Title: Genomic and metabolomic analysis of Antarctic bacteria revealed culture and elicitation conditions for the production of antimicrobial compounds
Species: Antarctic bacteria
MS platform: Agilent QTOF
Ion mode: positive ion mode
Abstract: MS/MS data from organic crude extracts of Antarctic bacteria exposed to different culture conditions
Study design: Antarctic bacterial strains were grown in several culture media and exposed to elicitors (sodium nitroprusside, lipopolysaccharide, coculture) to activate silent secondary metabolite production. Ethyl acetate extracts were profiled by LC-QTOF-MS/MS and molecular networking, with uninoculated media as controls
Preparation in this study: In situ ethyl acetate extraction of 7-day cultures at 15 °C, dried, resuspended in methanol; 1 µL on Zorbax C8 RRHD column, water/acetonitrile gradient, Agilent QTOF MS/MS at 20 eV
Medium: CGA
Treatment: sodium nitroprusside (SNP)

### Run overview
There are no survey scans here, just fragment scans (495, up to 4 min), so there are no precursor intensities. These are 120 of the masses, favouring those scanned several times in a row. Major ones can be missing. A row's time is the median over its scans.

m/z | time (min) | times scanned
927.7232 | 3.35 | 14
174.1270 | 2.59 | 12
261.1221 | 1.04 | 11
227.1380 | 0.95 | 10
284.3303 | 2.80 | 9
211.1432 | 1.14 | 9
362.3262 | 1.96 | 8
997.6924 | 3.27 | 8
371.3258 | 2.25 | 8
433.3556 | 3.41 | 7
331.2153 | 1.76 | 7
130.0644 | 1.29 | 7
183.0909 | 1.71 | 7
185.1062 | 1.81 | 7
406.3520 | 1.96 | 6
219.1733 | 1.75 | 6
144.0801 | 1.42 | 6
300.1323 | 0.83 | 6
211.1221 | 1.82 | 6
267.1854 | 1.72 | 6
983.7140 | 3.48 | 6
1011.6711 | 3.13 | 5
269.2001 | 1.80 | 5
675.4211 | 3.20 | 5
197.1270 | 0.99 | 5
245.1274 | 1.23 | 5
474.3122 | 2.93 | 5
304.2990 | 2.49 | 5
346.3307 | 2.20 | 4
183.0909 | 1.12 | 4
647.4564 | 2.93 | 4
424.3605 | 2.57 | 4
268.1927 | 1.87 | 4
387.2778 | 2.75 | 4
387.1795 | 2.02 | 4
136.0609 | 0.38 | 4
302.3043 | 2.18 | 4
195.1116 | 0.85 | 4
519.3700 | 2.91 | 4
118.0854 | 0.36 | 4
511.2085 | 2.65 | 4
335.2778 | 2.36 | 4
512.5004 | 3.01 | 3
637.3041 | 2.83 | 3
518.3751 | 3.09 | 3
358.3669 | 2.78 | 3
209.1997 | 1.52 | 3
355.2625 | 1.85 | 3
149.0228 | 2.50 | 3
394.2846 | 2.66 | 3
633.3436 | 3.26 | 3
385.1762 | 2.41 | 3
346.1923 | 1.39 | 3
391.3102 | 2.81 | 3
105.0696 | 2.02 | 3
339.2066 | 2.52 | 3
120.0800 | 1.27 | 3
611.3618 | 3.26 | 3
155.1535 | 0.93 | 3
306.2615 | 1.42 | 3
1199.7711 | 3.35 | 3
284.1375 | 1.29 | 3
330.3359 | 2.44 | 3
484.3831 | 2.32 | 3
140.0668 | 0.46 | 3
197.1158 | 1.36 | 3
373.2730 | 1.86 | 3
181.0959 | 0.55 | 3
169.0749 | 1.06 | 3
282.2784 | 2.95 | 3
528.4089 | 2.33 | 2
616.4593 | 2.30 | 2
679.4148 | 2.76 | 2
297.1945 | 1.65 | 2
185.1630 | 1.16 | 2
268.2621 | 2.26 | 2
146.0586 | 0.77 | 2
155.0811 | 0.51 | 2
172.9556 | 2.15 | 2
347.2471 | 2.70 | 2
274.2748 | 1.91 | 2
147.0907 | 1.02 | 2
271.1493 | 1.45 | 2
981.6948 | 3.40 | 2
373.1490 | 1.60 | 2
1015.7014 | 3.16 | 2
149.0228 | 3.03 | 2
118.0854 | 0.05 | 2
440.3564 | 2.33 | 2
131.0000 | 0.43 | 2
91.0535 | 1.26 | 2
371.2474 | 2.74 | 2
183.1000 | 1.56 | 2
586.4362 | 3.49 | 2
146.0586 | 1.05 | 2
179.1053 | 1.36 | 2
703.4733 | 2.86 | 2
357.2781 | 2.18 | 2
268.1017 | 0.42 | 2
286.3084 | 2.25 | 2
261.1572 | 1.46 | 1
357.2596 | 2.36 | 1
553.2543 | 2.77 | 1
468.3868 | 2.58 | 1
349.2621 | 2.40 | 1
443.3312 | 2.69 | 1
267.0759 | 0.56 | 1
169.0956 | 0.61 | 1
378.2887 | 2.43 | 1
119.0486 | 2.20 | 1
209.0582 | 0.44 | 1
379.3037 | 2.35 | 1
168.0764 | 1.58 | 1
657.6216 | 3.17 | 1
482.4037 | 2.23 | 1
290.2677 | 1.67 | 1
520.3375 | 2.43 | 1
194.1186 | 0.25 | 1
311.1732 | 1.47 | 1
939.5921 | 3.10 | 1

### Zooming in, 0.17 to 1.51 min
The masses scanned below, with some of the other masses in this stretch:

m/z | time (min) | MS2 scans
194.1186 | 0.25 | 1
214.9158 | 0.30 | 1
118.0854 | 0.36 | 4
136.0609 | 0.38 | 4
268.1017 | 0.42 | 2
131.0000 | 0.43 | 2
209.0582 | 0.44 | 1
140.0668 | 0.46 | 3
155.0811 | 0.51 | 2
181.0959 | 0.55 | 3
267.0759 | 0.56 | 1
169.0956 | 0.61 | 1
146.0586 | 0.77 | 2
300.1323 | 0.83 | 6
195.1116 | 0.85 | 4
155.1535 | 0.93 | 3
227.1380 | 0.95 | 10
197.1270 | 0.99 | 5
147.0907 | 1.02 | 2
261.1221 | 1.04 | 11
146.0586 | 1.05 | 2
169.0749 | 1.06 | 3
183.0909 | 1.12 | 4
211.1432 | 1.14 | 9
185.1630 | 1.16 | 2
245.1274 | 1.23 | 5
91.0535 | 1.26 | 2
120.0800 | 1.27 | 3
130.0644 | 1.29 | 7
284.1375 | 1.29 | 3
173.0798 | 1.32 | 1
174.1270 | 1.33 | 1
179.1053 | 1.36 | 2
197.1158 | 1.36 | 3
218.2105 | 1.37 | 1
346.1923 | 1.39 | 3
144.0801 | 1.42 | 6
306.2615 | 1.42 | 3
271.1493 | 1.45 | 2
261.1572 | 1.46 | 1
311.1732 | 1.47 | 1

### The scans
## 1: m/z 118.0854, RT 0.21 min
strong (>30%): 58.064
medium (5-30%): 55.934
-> Ion formula C5H12NO2+; adduct and structure open. Likely class: Carboxylic acids and derivatives.
Peak formulas, by exact mass: 58.064 = C3H8N+ loss of C2H4O2

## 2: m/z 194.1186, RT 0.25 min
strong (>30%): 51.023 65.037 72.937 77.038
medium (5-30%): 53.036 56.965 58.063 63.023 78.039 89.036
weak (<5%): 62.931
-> Best ion formula, uncertain: C11H16NO2+. This scan alone may not settle the call.
Peak formulas, by exact mass: 77.038 = C6H5+; 65.037 = C5H5+; 63.023 = C5H3+; 58.063 = C3H8N+; 51.023 = C4H3+

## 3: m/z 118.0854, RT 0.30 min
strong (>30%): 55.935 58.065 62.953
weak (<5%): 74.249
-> Ion formula C5H12NO2+; adduct and structure open.
Peak formulas, by exact mass: 58.065 = C3H8N+ loss of C2H4O2

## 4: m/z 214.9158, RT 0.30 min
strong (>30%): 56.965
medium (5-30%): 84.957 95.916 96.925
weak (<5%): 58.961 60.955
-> Reads as inorganic or metal-containing ion.

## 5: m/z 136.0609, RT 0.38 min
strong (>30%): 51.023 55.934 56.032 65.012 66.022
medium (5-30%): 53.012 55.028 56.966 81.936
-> Ion formula C5H6N5+; adduct and structure open. Much of the strong signal is not assigned to this ion.

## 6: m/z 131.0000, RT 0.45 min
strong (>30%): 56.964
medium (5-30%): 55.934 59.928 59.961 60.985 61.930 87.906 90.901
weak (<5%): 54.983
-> Reads as inorganic or metal-containing ion.

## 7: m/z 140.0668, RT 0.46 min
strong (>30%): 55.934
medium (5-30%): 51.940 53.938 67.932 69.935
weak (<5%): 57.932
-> Best ion formula, uncertain: C5H11NNaO2+. This ion alone may not settle the call. Much of the strong signal is not assigned to this ion.

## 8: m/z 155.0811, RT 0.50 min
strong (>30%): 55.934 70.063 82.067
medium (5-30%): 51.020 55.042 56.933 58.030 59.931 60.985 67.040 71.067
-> Ion C7H11N2O2+, likely [M+H]+ of C7H10N2O2; structure open. This scan alone may not settle the call.
Candidates for C7H10N2O2 [M+H]+, with the chance of each: Cyclo-prolylglycine, O=C1NCC(=O)N2CCCC12: 31%; not listed: 69%
Peak formulas, by exact mass: 70.063 = C4H8N+ loss of C3H3NO2; 58.030 = C2H4NO+ loss of C5H7NO

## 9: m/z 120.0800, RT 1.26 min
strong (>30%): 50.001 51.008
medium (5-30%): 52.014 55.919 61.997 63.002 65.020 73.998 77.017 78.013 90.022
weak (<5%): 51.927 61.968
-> Ion formula C8H10N+; adduct and structure open. This scan alone may not settle the call. Much of the strong signal is not assigned to this ion.

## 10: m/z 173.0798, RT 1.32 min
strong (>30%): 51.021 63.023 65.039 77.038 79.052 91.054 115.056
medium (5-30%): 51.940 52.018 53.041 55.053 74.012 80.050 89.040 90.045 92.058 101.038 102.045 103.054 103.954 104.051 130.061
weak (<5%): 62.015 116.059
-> Ion C8H13O4+, likely [M+H]+ of C8H12O4; structure open. This scan alone may not settle the call.
Candidates for C8H12O4 [M+H]+, with the chance of each: 1,4-Cyclohexanedicarboxylic acid, O=C(O)C1CCC(C(=O)O)CC1: 21%; O=C1CC2C(CC(O)C2CO)O1: 4%; O=C1CC2C(O)CC(O)C2CO1: 3%; not listed: 72%
Peak formulas, by exact mass: 101.038 = C8H5+; 91.054 = C7H7+; 79.052 = C6H7+ loss of C2H6O4; 77.038 = C6H5+; 65.039 = C5H5+; 63.023 = C5H3+; 55.053 = C4H7+; 51.021 = C4H3+

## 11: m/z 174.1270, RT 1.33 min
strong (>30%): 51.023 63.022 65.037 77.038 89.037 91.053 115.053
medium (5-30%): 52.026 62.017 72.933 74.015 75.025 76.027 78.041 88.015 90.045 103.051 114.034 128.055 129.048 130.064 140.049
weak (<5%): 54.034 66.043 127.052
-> Tentatively 2,2,4-Trimethyl-1,2-dihydroquinoline, CC1=CC(C)(C)Nc2ccccc21 (C12H15N, [M+H]+).
Candidates for C12H15N [M+H]+, with the chance of each: 2,2,4-Trimethyl-1,2-dihydroquinoline, CC1=CC(C)(C)Nc2ccccc21: 55%; not listed: 45%
Peak formulas, by exact mass: 130.064 = C9H8N+ loss of C3H8; 115.053 = C9H7+ loss of C3H9N; 91.053 = C7H7+ loss of C5H9N; 89.037 = C7H5+ loss of C5H11N; 77.038 = C6H5+ loss of C6H11N; 65.037 = C5H5+; 63.022 = C5H3+; 51.023 = C4H3+

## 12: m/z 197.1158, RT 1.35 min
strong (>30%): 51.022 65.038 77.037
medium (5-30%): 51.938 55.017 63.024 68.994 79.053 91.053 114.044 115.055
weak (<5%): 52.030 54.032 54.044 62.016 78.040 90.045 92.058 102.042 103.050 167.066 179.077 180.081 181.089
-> Ion C11H17O3+, likely [M+H]+ of C11H16O3; structure open.
Peak formulas, by exact mass: 115.055 = C9H7+; 91.053 = C7H7+; 79.053 = C6H7+; 77.037 = C6H5+; 65.038 = C5H5+; 63.024 = C5H3+; 55.017 = C3H3O+; 51.022 = C4H3+

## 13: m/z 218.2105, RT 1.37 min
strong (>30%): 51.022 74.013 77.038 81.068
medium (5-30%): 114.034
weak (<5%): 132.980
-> Best ion formula, uncertain: C12H28NO2+. This scan alone may not settle the call. Much of the strong signal is not assigned to this ion.

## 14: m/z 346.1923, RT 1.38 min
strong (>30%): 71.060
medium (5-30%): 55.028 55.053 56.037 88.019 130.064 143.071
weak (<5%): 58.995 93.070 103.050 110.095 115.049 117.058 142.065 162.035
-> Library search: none. Formula candidates: C19H25FN3O2+, score 0.10. Small ions: 71.060 C3H7N2+, 55.053 C4H7+, 55.028 C2H3N2+.

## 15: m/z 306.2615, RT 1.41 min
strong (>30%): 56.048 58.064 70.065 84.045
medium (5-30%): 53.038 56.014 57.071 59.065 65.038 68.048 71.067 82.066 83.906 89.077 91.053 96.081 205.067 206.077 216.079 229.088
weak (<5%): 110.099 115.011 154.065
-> Best ion formula, uncertain: C16H36NO4+. This scan alone may not settle the call.
Candidates for C16H35NO4 [M+H]+, with the chance of each: 2-[2-[2-(2-hydroxyethoxy)ethyl-octylamino]ethoxy]ethanol, CCCCCCCCN(CCOCCO)CCOCCO: 10%; not listed: 90%
Peak formulas, by exact mass: 96.081 = C6H10N+; 91.053 = C7H7+; 84.045 = C4H6NO+; 82.066 = C5H8N+; 70.065 = C4H8N+; 68.048 = C4H6N+; 65.038 = C5H5+; 58.064 = C3H8N+; 57.071 = C4H9+; 56.048 = C3H6N+; 56.014 = C2H2NO+; 53.038 = C4H5+

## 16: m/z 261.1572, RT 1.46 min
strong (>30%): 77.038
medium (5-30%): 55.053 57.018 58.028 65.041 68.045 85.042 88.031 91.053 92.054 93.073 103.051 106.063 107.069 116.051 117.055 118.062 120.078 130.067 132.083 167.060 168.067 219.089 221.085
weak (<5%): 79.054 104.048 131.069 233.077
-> Ion C15H21N2O2+, likely [M+H]+ of C15H20N2O2; structure open. This scan alone may not settle the call.
Peak formulas, by exact mass: 104.048 = C7H6N+; 103.051 = C3H7N2O2+; 91.053 = C7H7+; 79.054 = C6H7+; 77.038 = C6H5+; 58.028 = C2H4NO+; 55.053 = C4H7+

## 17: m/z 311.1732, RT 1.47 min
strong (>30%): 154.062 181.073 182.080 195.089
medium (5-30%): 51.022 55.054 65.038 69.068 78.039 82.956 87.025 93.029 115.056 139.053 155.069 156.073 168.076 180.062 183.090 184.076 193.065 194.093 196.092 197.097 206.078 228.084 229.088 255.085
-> Best ion formula, uncertain: C19H23N2O2+. This scan alone may not settle the call. Much of the strong signal is not assigned to this ion.

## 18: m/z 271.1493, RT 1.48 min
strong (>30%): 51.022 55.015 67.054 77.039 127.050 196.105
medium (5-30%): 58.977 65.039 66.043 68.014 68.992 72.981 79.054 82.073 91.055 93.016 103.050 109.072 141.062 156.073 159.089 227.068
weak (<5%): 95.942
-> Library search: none. No formula scored well. Small ions: 77.039 C6H5+, 68.014 C3H2NO+, 65.039 C5H5+.

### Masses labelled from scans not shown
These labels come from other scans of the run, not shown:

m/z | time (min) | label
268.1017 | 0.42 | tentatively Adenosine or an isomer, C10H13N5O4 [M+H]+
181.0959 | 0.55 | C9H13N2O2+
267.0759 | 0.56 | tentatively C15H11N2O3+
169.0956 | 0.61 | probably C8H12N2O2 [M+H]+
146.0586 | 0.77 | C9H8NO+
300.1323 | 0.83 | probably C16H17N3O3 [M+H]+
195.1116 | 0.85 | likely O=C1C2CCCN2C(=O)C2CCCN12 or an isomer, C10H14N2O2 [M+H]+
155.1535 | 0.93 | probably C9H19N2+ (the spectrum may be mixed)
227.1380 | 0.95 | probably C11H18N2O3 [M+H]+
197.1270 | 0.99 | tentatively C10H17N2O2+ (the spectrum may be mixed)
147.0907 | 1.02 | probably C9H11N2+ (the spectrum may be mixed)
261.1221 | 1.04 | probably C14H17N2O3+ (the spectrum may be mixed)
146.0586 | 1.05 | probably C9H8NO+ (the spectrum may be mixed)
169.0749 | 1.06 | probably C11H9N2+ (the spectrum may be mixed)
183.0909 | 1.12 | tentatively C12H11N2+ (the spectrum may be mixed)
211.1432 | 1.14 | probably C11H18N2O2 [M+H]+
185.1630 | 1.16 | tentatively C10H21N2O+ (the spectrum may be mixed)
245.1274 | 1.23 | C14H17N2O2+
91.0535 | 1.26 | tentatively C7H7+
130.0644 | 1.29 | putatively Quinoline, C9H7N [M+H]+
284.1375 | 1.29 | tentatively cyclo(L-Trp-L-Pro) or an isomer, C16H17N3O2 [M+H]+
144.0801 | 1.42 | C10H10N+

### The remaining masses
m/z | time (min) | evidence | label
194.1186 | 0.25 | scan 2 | tentatively C11H16NO2+
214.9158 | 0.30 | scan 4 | probably an inorganic or metal-containing ion
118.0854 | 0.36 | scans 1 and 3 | C5H12NO2+
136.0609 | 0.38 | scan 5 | probably C5H6N5+ (the spectrum may be mixed)
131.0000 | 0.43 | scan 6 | probably an inorganic or metal-containing ion
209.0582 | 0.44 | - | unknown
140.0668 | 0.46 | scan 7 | tentatively C5H11NNaO2+ (the spectrum may be mixed)
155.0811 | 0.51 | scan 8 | probably C7H10N2O2 [M+H]+
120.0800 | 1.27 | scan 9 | probably C8H10N+ (the spectrum may be mixed)
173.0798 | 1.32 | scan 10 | probably C8H12O4 [M+H]+
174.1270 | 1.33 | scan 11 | tentatively 2,2,4-Trimethyl-1,2-dihydroquinoline, C12H15N [M+H]+, usually a lab contaminant
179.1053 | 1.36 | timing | probably [M+H-H2O]+ of the molecule that gives 197.1158 (C11H16O3)
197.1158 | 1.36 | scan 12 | probably C11H16O3 [M+H]+
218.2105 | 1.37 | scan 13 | tentatively C12H28NO2+ (the spectrum may be mixed)
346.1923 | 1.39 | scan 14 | unknown
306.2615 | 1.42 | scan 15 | tentatively C16H36NO4+
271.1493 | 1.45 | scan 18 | unknown
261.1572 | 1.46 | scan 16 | probably C15H20N2O2 [M+H]+
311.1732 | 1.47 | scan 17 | tentatively C19H23N2O2+ (the spectrum may be mixed)

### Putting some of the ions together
- At 1.36 min, 2 masses probably come from one molecule, C11H16O3: 197.1158 [M+H]+ and 179.1053 [M+H-H2O]+.